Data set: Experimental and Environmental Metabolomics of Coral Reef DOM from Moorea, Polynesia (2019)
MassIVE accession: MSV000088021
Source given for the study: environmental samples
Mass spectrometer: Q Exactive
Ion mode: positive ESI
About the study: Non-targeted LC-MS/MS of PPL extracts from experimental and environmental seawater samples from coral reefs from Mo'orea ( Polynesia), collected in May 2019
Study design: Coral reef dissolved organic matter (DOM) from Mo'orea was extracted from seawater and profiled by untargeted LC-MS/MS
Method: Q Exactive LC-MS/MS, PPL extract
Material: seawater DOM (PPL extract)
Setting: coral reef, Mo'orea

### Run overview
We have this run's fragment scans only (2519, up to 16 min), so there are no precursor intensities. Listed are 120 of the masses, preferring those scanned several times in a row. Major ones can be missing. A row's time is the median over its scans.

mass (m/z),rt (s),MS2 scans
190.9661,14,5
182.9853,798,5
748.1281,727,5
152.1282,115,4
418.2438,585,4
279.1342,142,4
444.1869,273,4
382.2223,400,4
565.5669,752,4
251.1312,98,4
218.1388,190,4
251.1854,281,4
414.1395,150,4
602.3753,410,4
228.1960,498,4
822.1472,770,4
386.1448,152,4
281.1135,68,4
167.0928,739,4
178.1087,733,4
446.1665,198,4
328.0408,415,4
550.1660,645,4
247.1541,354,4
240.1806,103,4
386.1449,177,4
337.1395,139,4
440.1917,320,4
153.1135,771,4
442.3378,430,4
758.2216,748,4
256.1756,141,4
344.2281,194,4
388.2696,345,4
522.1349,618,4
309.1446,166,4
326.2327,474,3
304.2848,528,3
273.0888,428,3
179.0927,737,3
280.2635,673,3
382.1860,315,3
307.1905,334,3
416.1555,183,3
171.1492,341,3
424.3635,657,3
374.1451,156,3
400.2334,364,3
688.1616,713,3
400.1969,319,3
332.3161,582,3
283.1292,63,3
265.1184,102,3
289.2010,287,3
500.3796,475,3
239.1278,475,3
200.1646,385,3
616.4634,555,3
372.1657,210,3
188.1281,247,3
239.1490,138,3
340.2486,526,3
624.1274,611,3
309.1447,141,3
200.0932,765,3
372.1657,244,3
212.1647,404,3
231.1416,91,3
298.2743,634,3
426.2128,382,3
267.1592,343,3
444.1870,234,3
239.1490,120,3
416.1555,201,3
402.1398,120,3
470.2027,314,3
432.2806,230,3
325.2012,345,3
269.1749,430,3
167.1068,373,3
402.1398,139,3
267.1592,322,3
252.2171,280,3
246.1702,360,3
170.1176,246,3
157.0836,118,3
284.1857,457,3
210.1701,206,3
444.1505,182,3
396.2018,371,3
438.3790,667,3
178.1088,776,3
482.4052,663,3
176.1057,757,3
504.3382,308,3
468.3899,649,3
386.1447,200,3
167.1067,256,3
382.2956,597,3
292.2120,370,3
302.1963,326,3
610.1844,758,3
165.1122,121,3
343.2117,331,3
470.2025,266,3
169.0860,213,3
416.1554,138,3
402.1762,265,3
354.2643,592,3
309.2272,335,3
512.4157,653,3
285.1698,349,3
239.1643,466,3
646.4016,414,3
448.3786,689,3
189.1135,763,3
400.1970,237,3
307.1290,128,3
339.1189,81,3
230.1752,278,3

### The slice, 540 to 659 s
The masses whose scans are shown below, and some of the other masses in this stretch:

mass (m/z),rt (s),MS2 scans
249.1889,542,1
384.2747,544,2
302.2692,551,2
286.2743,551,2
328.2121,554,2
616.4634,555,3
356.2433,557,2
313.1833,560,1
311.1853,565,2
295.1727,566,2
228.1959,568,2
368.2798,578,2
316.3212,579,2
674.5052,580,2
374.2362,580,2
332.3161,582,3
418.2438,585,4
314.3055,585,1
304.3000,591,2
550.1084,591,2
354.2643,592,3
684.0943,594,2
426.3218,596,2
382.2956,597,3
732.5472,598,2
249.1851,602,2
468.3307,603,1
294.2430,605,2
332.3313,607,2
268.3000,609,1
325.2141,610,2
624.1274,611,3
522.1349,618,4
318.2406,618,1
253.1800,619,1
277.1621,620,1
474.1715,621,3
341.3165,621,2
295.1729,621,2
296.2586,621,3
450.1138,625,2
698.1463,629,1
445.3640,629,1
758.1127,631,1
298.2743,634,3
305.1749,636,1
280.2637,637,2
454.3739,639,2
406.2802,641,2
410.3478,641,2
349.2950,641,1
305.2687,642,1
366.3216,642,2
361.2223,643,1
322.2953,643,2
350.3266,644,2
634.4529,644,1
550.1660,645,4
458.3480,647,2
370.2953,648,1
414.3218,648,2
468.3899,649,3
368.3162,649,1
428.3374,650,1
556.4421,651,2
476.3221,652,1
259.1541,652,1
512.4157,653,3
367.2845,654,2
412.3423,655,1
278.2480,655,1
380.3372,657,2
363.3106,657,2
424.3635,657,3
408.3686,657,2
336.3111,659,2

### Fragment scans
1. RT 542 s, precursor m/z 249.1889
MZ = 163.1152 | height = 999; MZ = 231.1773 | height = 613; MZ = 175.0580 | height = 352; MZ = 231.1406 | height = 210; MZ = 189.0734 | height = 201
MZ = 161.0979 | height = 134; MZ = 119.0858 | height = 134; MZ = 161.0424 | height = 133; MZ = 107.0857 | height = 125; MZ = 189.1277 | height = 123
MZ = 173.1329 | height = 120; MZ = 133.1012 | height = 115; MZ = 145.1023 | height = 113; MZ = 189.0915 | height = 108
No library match. No formula scored well.

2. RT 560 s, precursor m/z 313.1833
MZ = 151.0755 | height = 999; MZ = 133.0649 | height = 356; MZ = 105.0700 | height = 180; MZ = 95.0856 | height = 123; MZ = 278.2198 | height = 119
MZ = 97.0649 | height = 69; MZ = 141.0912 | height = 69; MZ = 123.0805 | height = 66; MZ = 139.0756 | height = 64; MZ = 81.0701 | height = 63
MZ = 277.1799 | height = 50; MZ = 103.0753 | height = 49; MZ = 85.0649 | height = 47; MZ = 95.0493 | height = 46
Formula only (level 4): ion C17H29O3S+; adduct uncertain.
Annotated peaks: 81.0701: C6H9+; 85.0649: C5H9O+; 95.0493: C6H7O+; 95.0856: C7H11+; 97.0649: C6H9O+; 103.0753: C5H11O2+; 105.0700: C8H9+; 123.0805: C8H11O+; 133.0649: C9H9O+; 139.0756: C8H11O2+; 141.0912: C8H13O2+; 151.0755: C9H11O2+; 277.1799: C17H25O3+

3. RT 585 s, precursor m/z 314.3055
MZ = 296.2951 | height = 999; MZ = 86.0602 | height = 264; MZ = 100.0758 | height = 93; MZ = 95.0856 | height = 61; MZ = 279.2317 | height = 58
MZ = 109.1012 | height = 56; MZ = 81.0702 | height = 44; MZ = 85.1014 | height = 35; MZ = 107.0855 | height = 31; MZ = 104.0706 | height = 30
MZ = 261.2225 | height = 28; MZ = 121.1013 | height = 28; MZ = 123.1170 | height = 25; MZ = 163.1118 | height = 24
A weak lead: SPB 19:1;O2, C19H39NO2, [M+H]+.
Annotated peaks: 81.0702: C6H9+; 86.0602: C4H8NO+; 95.0856: C7H11+; 100.0758: C5H10NO+; 109.1012: C8H13+; 296.2951: C19H38NO+

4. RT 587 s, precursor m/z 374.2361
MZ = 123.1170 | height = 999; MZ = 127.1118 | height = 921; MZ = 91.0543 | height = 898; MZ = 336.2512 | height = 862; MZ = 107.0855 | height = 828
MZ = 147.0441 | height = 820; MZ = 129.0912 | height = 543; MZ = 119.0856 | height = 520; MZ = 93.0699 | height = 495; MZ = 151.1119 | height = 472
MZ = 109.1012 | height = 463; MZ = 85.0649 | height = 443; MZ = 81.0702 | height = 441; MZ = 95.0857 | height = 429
Level 4: C19H36NO4S+.
Annotated peaks: 81.0702: C6H9+; 85.0649: C5H9O+; 91.0543: C7H7+; 93.0699: C7H9+; 95.0857: C7H11+; 107.0855: C8H11+; 109.1012: C8H13+; 119.0856: C9H11+; 123.1170: C9H15+; 127.1118: C8H15O+; 129.0912: C7H13O2+; 147.0441: C9H7O2+; 151.1119: C10H15O+

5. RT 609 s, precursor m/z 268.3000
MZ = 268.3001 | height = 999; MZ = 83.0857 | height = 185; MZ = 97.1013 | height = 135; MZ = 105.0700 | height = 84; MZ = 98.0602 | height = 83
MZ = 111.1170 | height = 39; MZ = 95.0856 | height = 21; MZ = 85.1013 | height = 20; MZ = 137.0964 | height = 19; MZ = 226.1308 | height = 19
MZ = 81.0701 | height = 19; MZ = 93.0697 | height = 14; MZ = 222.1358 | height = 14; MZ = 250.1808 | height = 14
Ion formula C18H38N+; adduct and structure open.
Annotated peaks: 81.0701: C6H9+; 83.0857: C6H11+; 85.1013: C6H13+; 95.0856: C7H11+; 97.1013: C7H13+; 111.1170: C8H15+; 268.3001: precursor

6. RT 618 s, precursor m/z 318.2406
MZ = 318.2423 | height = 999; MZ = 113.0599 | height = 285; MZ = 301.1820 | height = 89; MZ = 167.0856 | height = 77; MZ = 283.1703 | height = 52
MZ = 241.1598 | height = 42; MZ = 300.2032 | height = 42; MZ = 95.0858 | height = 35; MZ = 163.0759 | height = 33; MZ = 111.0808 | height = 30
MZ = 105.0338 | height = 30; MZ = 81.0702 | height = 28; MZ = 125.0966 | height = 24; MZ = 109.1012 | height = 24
Ion formula C18H33NNaO2+; adduct and structure open. Another ion of the same compound would help confirm this.
Annotated peaks: 81.0702: C6H9+; 95.0858: C7H11+; 105.0338: C7H5O+; 109.1012: C8H13+; 111.0808: C7H11O+; 113.0599: C6H9O2+; 125.0966: C8H13O+; 318.2423: precursor

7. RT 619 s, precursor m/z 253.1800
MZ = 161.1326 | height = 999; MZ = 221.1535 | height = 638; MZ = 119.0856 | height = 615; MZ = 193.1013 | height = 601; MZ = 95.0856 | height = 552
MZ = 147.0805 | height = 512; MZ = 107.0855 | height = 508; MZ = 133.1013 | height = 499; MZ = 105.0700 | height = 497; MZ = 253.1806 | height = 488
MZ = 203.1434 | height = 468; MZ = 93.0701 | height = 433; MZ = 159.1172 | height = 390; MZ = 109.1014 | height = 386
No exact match. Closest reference: 5-hydroxyculmorin, CC1(C)C(O)CCC2(C)C3C(O)CC2(C)C(O)C31 ([M+H-H2O]+ 237.1849), shifted by +15.9949 (+O). That gives C15H25O3+. The formula is firmer than the structure.
Annotated peaks: 93.0701: C7H9+; 95.0856: C7H11+; 105.0700: C8H9+; 107.0855: C8H11+; 109.1014: C8H13+; 119.0856: C9H11+; 133.1013: C10H13+; 159.1172: C12H15+; 161.1326: C12H17+; 253.1806: precursor

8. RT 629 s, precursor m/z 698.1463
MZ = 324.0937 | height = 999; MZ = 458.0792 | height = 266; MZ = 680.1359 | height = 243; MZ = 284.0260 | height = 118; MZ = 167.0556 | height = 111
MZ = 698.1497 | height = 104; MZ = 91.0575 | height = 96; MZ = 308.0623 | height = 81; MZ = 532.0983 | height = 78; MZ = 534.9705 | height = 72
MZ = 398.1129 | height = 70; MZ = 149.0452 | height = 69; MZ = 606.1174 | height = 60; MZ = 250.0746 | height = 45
Formula C26H30F3N3O14S ([M+H]+), rings plus double bonds: 12. No structure assigned.
Annotated peaks: 91.0575: C4H11S+; 149.0452: C5H9O5+; 167.0556: C5H11O6+; 250.0746: C9H16NO5S+; 606.1174: C23H23F3N3O13+; 680.1359: C26H29F3N3O13S+; 698.1497: precursor

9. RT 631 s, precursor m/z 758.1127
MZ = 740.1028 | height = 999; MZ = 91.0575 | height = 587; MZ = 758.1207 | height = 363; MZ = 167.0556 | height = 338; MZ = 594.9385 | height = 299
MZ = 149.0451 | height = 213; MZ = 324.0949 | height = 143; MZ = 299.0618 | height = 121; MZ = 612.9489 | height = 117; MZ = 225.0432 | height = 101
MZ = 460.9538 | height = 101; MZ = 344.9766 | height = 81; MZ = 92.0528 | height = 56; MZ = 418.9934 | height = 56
Ion C31H23F3N7O11S+; neutral C31H22F3N7O11S, RDBE 23; structure open.
Annotated peaks: 91.0575: C4H11S+; 92.0528: C3H10NS+; 740.1028: C31H21F3N7O10S+; 758.1207: precursor

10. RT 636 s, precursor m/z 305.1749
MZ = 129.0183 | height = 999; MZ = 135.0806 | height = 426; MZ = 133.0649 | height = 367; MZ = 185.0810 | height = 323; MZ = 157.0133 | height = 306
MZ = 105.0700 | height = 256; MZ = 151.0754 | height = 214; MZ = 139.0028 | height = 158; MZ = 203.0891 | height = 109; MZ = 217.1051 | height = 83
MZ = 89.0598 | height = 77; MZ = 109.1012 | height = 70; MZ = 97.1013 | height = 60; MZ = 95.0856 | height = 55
Best ion formula, uncertain: C18H25O4+.
Annotated peaks: 95.0856: C7H11+; 97.1013: C7H13+; 105.0700: C8H9+; 109.1012: C8H13+; 129.0183: C5H5O4+; 133.0649: C9H9O+; 135.0806: C9H11O+; 151.0754: C9H11O2+; 185.0810: C9H13O4+

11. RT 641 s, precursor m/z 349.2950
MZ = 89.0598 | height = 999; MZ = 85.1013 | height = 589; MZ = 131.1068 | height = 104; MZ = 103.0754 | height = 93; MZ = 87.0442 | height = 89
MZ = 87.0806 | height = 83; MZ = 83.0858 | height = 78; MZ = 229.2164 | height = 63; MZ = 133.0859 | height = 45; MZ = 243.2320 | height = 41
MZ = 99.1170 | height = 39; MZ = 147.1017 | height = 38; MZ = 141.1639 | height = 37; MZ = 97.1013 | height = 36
Ion formula C19H41O5+; adduct and structure open.
Annotated peaks: 83.0858: C6H11+; 85.1013: C6H13+; 87.0442: C4H7O2+; 87.0806: C5H11O+; 103.0754: C5H11O2+; 131.1068: C7H15O2+; 229.2164: C14H29O2+; 243.2320: C15H31O2+

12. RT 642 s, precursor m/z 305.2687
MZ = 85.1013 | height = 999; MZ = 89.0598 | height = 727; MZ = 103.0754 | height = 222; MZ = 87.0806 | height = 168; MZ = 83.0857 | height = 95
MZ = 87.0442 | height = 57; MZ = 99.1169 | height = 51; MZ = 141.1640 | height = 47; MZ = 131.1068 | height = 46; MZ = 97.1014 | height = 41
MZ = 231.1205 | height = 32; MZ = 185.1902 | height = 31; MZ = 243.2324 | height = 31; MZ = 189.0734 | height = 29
C17H37O4+; most likely C17H36O4 as [M+H]+. No structure assigned.
Ranked candidates for C17H36O4 [M+H]+: 2-[2-(2-undecoxyethoxy)ethoxy]ethanol, CCCCCCCCCCCOCCOCCOCCO: 0.07; CCCCCCCCCCOCCOCC(C)OCCO (in silico): 0.04; none of these: 0.89
Annotated peaks: 83.0857: C6H11+; 85.1013: C6H13+; 87.0442: C4H7O2+; 87.0806: C5H11O+; 97.1014: C7H13+; 99.1169: C7H15+; 103.0754: C5H11O2+; 131.1068: C7H15O2+; 141.1640: C10H21+

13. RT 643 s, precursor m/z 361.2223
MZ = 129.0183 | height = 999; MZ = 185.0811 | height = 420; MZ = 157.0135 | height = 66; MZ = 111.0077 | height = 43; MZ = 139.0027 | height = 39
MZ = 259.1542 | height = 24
Level 2: Tributyl citrate | C18H32O7 | [M+H]+ | CCCCOC(=O)CC(O)(CC(=O)OCCCC)C(=O)OCCCC No standard was run, so an isomer is possible.
Annotated peaks: 111.0077: C5H3O3+; 129.0183: C5H5O4+; 157.0135: C6H5O5+; 185.0811: C9H13O4+

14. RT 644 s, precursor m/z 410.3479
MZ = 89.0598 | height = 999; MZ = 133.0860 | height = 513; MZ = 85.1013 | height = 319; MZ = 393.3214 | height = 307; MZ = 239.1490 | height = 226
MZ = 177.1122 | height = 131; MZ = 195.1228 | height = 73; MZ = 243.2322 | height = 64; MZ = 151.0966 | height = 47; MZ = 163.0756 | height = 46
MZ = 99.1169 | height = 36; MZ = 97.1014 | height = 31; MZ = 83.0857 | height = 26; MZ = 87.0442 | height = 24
C21H48NO6+; most likely C21H44O6 as [M+NH4]+. No structure assigned.
Annotated peaks: 85.1013: C6H13+; 151.0966: C6H15O4+; 195.1228: C8H19O5+; 239.1490: C10H23O6+; 393.3214: C21H45O6+

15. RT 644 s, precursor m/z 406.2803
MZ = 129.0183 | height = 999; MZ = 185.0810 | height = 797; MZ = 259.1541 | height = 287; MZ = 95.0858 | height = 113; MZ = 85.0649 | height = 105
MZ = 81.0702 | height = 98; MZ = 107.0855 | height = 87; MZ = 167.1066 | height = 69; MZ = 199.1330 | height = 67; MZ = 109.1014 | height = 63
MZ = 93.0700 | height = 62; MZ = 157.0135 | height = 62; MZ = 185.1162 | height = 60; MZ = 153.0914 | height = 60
C20H40NO7+; most likely C20H36O7 as [M+NH4]+. No structure assigned.
Ranked candidates for C20H36O7 [M+NH4]+: CCCCCCOC(=O)C(O)(CC(=O)OCCCC)CC(=O)OCCCC: 0.28; CCCCCCOC(=O)CC(O)(CC(=O)OCCCC)C(=O)OCCCC (in silico): 0.15; tributyl 2-ethoxypropane-1,2,3-tricarboxylate, CCCCOC(=O)CC(CC(=O)OCCCC)(OCC)C(=O)OCCCC: 0.04; none of these: 0.53
Annotated peaks: 81.0702: C6H9+; 85.0649: C5H9O+; 93.0700: C7H9+; 95.0858: C7H11+; 107.0855: C8H11+; 109.1014: C8H13+; 129.0183: C5H5O4+; 153.0914: C9H13O2+; 157.0135: C6H5O5+; 167.1066: C10H15O2+; 185.0810: C9H13O4+; 199.1330: C11H19O3+; 259.1541: C13H23O5+

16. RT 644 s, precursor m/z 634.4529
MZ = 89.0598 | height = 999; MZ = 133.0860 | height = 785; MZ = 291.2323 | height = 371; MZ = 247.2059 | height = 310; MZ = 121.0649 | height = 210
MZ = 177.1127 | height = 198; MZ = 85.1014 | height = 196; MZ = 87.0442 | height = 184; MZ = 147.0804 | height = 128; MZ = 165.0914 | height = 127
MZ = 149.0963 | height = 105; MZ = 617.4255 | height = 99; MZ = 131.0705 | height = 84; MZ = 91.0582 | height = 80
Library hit: Nonoxynol-9; C33H60O10; [M+NH4]+; CCCCCCCCCc1ccc(OCCOCCOCCOCCOCCOCCOCCOCCOCCO)cc1.
Annotated peaks: 85.1014: C6H13+ (*CCCCCC); 87.0442: C4H7O2+; 89.0598: C4H9O2+ (*CCOCCO); 121.0649: C8H9O+; 131.0705: C6H11O3+; 133.0860: C6H13O3+ (*CCOCCOCCO); 147.0804: C10H11O+; 149.0963: C10H13O+; 165.0914: C10H13O2+; 177.1127: C8H17O4+ (*CCOCCOCCOCCO); 247.2059: C17H27O+ (*CCOc1ccc(CCCCCCCCC)cc1); 291.2323: C19H31O2+ (*CCOCCOc1ccc(CCCCCCCCC)cc1); 617.4255: C33H61O10+

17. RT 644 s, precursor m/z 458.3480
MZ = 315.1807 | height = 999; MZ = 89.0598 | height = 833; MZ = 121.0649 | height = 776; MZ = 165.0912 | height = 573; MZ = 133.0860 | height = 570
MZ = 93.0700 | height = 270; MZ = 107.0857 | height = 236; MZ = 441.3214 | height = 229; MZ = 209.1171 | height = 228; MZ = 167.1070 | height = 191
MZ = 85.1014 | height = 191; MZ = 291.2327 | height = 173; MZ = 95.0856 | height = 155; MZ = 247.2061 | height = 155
Ion formula C25H48NO6+; adduct and structure open. Likely class: Benzene and substituted derivatives.
Annotated peaks: 85.1014: C6H13+; 93.0700: C7H9+; 95.0856: C7H11+; 107.0857: C8H11+; 121.0649: C8H9O+; 165.0912: C10H13O2+; 167.1070: C10H15O2+; 209.1171: C12H17O3+; 247.2061: C17H27O+; 315.1807: C16H27O6+; 441.3214: C25H45O6+

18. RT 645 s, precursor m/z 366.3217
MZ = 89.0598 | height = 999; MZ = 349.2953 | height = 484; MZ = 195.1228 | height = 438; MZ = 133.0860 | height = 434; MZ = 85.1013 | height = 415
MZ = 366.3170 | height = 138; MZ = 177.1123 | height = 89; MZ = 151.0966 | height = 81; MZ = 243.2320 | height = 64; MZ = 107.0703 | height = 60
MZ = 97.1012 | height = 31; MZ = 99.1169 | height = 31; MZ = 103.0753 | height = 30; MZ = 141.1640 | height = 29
C19H44NO5+; most likely C19H40O5 as [M+NH4]+. No structure assigned.
Ranked candidates for C19H40O5 [M+NH4]+: 2-[2-[2-(2-undecoxyethoxy)ethoxy]ethoxy]ethanol, CCCCCCCCCCCOCCOCCOCCOCCO: 0.49; none of these: 0.51
Annotated peaks: 85.1013: C6H13+; 107.0703: C4H11O3+; 151.0966: C6H15O4+; 195.1228: C8H19O5+; 349.2953: C19H41O5+

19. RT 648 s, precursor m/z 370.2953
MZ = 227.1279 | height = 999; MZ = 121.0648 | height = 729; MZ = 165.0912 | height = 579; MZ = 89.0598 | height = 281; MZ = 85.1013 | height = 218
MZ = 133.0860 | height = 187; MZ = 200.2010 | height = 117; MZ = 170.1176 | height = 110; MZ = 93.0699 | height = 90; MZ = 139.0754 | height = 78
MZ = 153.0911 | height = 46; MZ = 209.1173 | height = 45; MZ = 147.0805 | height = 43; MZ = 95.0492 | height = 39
Ion formula C21H40NO4+; adduct and structure open. Likely class: Phenol ethers.
Annotated peaks: 85.1013: C6H13+; 93.0699: C7H9+; 121.0648: C8H9O+; 139.0754: C8H11O2+; 147.0805: C10H11O+; 153.0911: C9H13O2+; 165.0912: C10H13O2+; 170.1176: C9H16NO2+; 200.2010: C12H26NO+; 227.1279: C12H19O4+

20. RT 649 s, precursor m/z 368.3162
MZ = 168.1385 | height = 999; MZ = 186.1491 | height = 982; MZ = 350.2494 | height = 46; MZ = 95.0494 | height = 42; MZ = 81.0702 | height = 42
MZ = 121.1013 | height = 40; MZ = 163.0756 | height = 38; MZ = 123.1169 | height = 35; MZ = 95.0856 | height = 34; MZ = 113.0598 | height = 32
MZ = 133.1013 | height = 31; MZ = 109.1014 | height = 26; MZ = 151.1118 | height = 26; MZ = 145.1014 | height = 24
C22H42NO3+; most likely C22H41NO3 as [M+H]+. No structure assigned.
Annotated peaks: 81.0702: C6H9+; 95.0494: C6H7O+; 121.1013: C9H13+; 168.1385: C10H18NO+; 186.1491: C10H20NO2+

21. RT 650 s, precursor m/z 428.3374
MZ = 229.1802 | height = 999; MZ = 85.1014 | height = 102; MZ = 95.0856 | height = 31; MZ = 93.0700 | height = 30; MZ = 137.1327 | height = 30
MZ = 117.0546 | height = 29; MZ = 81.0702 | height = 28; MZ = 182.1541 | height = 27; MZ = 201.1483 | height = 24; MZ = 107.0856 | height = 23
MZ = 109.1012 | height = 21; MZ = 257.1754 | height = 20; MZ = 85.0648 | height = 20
Best ion formula, uncertain: C24H46NO5+.
Annotated peaks: 85.1014: C6H13+; 229.1802: C13H25O3+

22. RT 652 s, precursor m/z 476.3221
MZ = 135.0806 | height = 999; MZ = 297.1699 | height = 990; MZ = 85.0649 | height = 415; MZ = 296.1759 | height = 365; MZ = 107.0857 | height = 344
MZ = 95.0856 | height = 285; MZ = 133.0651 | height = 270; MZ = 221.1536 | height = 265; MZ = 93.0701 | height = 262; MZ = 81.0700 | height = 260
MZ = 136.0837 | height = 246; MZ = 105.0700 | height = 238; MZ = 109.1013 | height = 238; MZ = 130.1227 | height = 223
Ion formula C24H46NO8+; adduct and structure open.
Annotated peaks: 81.0700: C6H9+; 85.0649: C5H9O+; 93.0701: C7H9+; 95.0856: C7H11+; 105.0700: C8H9+; 107.0857: C8H11+; 109.1013: C8H13+; 133.0651: C9H9O+; 135.0806: C9H11O+; 221.1536: C14H21O2+

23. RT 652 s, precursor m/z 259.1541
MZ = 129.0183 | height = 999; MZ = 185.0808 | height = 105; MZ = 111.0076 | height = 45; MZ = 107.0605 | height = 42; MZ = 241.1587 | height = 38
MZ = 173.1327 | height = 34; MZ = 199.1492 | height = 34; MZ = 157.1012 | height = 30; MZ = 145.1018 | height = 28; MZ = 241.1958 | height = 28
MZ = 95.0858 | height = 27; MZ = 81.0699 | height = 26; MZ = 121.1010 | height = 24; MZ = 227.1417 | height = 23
C13H23O5+; most likely C13H22O5 as [M+H]+. No structure assigned.
Ranked candidates for C13H22O5 [M+H]+: dibutyl 2-acetylpropanedioate, CCCCOC(=O)C(C(C)=O)C(=O)OCCCC: 0.10; dibutyl 3-oxopentanedioate, CCCCOC(=O)CC(=O)CC(=O)OCCCC: 0.04; none of these: 0.86
Annotated peaks: 111.0076: C5H3O3+; 129.0183: C5H5O4+; 185.0808: C9H13O4+

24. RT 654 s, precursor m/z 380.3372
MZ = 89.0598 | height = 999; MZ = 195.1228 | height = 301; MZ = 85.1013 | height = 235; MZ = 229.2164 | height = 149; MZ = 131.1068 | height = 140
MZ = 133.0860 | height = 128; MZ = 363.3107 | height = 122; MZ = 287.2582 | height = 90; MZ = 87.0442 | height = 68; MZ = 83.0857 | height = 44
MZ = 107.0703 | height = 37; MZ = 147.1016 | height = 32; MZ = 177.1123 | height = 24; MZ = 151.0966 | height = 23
3,6,9,12-Tetraoxatetracosan-1-ol, CCCCCCCCCCCCOCCOCCOCCOCCO or a close isomer (C20H42O5, [M+NH4]+).
Ranked candidates for C20H42O5 [M+NH4]+: 3,6,9,12-Tetraoxatetracosan-1-ol, CCCCCCCCCCCCOCCOCCOCCOCCO: 0.33; CCCCCCCCCCOCCOCCOCC(C)OCC(C)O (in silico): 0.07; none of these: 0.60
Annotated peaks: 83.0857: C6H11+; 85.1013: C6H13+; 87.0442: C4H7O2+; 131.1068: C7H15O2+; 195.1228: C8H19O5+; 287.2582: C17H35O3+; 363.3107: C20H43O5+

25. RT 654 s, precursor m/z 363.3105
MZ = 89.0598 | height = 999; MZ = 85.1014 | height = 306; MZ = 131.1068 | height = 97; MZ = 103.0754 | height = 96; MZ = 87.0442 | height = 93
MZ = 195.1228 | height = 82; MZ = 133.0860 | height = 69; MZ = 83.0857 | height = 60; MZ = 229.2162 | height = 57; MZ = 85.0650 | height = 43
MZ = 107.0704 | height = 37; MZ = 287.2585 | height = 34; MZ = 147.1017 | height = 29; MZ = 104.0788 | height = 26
Appears at about the same time as scan 24, and the two masses fit one molecule, C20H42O5, as [M+NH4]+ there and [M+H]+ here. That would make the ion C20H43O5+.
Annotated peaks: 83.0857: C6H11+; 85.0650: C5H9O+; 85.1014: C6H13+; 87.0442: C4H7O2+; 103.0754: C5H11O2+; 131.1068: C7H15O2+; 195.1228: C8H19O5+; 229.2162: C14H29O2+

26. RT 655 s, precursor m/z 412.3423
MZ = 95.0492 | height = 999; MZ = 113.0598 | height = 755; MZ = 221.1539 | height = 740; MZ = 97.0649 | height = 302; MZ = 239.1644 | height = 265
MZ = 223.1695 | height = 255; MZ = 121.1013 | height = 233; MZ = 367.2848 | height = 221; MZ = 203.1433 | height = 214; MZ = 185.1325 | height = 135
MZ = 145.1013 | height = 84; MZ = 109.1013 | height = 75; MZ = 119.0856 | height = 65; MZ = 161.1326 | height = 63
Ion formula C24H46NO4+; adduct and structure open.
Annotated peaks: 95.0492: C6H7O+; 97.0649: C6H9O+; 109.1013: C8H13+; 113.0598: C6H9O2+; 119.0856: C9H11+; 121.1013: C9H13+; 145.1013: C11H13+; 161.1326: C12H17+; 185.1325: C14H17+; 203.1433: C14H19O+; 221.1539: C14H21O2+; 223.1695: C14H23O2+; 239.1644: C14H23O3+; 367.2848: C22H39O4+

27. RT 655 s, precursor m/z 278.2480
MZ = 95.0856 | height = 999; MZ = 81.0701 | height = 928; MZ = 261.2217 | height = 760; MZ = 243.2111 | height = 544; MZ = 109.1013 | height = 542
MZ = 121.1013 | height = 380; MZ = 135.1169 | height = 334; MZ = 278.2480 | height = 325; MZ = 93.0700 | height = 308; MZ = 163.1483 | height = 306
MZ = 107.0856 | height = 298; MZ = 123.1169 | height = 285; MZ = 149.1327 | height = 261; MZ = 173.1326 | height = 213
Ion formula C18H32NO+; adduct and structure open.
Annotated peaks: 81.0701: C6H9+; 93.0700: C7H9+; 95.0856: C7H11+; 107.0856: C8H11+; 109.1013: C8H13+; 121.1013: C9H13+; 123.1169: C9H15+; 135.1169: C10H15+; 149.1327: C11H17+; 163.1483: C12H19+; 243.2111: C18H27+; 261.2217: C18H29O+; 278.2480: precursor

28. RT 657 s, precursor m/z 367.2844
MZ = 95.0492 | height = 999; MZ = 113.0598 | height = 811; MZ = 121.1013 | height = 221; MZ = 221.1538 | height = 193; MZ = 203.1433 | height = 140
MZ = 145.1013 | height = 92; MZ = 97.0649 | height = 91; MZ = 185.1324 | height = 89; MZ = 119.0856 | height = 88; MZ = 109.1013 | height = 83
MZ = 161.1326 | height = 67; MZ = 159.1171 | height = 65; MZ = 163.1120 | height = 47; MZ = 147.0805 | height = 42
Ion formula C22H39O4+; adduct and structure open.
Annotated peaks: 95.0492: C6H7O+; 97.0649: C6H9O+; 109.1013: C8H13+; 113.0598: C6H9O2+; 119.0856: C9H11+; 121.1013: C9H13+; 145.1013: C11H13+; 147.0805: C10H11O+; 159.1171: C12H15+; 161.1326: C12H17+; 163.1120: C11H15O+; 185.1324: C14H17+; 221.1538: C14H21O2+

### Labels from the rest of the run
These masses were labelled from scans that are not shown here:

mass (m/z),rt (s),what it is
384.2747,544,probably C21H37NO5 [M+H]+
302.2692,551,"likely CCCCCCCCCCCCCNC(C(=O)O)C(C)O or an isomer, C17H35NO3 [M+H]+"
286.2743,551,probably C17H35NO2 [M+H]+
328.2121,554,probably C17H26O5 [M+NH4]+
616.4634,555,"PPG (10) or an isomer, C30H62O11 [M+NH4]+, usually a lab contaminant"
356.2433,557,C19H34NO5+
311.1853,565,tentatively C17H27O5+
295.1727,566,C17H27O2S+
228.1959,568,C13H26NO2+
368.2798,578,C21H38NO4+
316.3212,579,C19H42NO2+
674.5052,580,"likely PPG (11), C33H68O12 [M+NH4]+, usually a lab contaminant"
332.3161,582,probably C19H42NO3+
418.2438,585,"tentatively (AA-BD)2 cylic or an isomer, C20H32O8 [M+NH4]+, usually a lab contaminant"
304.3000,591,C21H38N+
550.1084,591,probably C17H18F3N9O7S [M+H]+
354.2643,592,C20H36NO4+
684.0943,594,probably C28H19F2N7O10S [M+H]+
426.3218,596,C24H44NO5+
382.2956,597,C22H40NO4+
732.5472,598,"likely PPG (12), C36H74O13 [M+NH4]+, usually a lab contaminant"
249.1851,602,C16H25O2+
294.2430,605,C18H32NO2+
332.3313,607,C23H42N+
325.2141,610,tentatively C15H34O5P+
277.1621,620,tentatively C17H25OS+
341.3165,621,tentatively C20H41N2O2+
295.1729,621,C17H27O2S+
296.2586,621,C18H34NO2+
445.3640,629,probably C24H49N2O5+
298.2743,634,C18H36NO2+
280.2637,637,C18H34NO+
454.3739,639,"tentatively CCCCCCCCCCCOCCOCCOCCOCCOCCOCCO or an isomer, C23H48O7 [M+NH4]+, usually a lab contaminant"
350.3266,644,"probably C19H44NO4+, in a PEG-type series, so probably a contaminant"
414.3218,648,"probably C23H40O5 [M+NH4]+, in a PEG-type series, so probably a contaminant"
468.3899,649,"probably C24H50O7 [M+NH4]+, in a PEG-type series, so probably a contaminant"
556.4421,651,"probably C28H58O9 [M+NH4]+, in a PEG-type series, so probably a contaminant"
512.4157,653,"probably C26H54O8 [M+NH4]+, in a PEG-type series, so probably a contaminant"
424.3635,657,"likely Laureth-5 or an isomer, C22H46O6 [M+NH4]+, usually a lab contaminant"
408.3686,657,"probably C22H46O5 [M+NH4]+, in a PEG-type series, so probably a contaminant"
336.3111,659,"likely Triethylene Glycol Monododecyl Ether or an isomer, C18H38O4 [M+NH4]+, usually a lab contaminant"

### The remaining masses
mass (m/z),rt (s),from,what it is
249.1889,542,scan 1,no label
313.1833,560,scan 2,C17H29O3S+
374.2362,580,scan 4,C19H36NO4S+
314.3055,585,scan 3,"tentatively SPB 19:1;O2, C19H39NO2 [M+H]+"
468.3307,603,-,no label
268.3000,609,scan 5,C18H38N+
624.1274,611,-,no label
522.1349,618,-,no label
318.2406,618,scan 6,probably C18H33NNaO2+
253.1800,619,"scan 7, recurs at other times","C15H25O3+ (perhaps background, or a peak's tail)"
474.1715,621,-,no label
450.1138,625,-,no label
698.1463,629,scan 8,probably C26H30F3N3O14S [M+H]+
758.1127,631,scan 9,C31H23F3N7O11S+
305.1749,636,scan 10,tentatively C18H25O4+
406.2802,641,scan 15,probably C20H36O7 [M+NH4]+
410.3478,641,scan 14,"probably C21H44O6 [M+NH4]+, in a PEG-type series, so probably a contaminant"
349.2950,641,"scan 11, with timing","probably [M+H]+ of the molecule that gives 366.3216 (C19H40O5), in a PEG-type series, so probably a contaminant"
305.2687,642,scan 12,probably C17H36O4 [M+H]+
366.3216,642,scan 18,"probably C19H40O5 [M+NH4]+, in a PEG-type series, so probably a contaminant"
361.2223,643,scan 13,"putatively Tributyl citrate, C18H32O7 [M+H]+, usually a lab contaminant"
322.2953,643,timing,probably [M+NH4]+ of the molecule that gives 305.2687 (C17H36O4)
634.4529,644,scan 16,"putatively Nonoxynol-9, C33H60O10 [M+NH4]+, usually a lab contaminant"
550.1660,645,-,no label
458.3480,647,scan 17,"C25H48NO6+, in a PEG-type series, so probably a contaminant"
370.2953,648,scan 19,"C21H40NO4+, in a PEG-type series, so probably a contaminant"
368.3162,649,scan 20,probably C22H41NO3 [M+H]+
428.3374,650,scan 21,tentatively C24H46NO5+
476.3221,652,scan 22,C24H46NO8+
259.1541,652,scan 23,probably C13H22O5 [M+H]+
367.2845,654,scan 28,C22H39O4+
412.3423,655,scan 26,C24H46NO4+
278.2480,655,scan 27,C18H32NO+
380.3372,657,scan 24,"3,6,9,12-Tetraoxatetracosan-1-ol or an isomer, C20H42O5 [M+NH4]+, usually a lab contaminant"
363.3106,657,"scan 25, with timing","probably [M+H]+ of the molecule that gives 380.3372 (3,6,9,12-Tetraoxatetracosan-1-ol or an isomer), usually a lab contaminant"

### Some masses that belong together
- At 642 s, 2 masses probably come from one molecule, C17H36O4: 305.2687 [M+H]+ and 322.2953 [M+NH4]+.
- At 642 s, 2 masses probably come from one molecule, C19H40O5, in a PEG-type series, so probably a contaminant: 366.3216 [M+NH4]+ and 349.2950 [M+H]+.
- At 657 s, 2 masses probably come from one molecule, 3,6,9,12-Tetraoxatetracosan-1-ol or an isomer (C20H42O5), usually a lab contaminant: 380.3372 [M+NH4]+ and 363.3106 [M+H]+.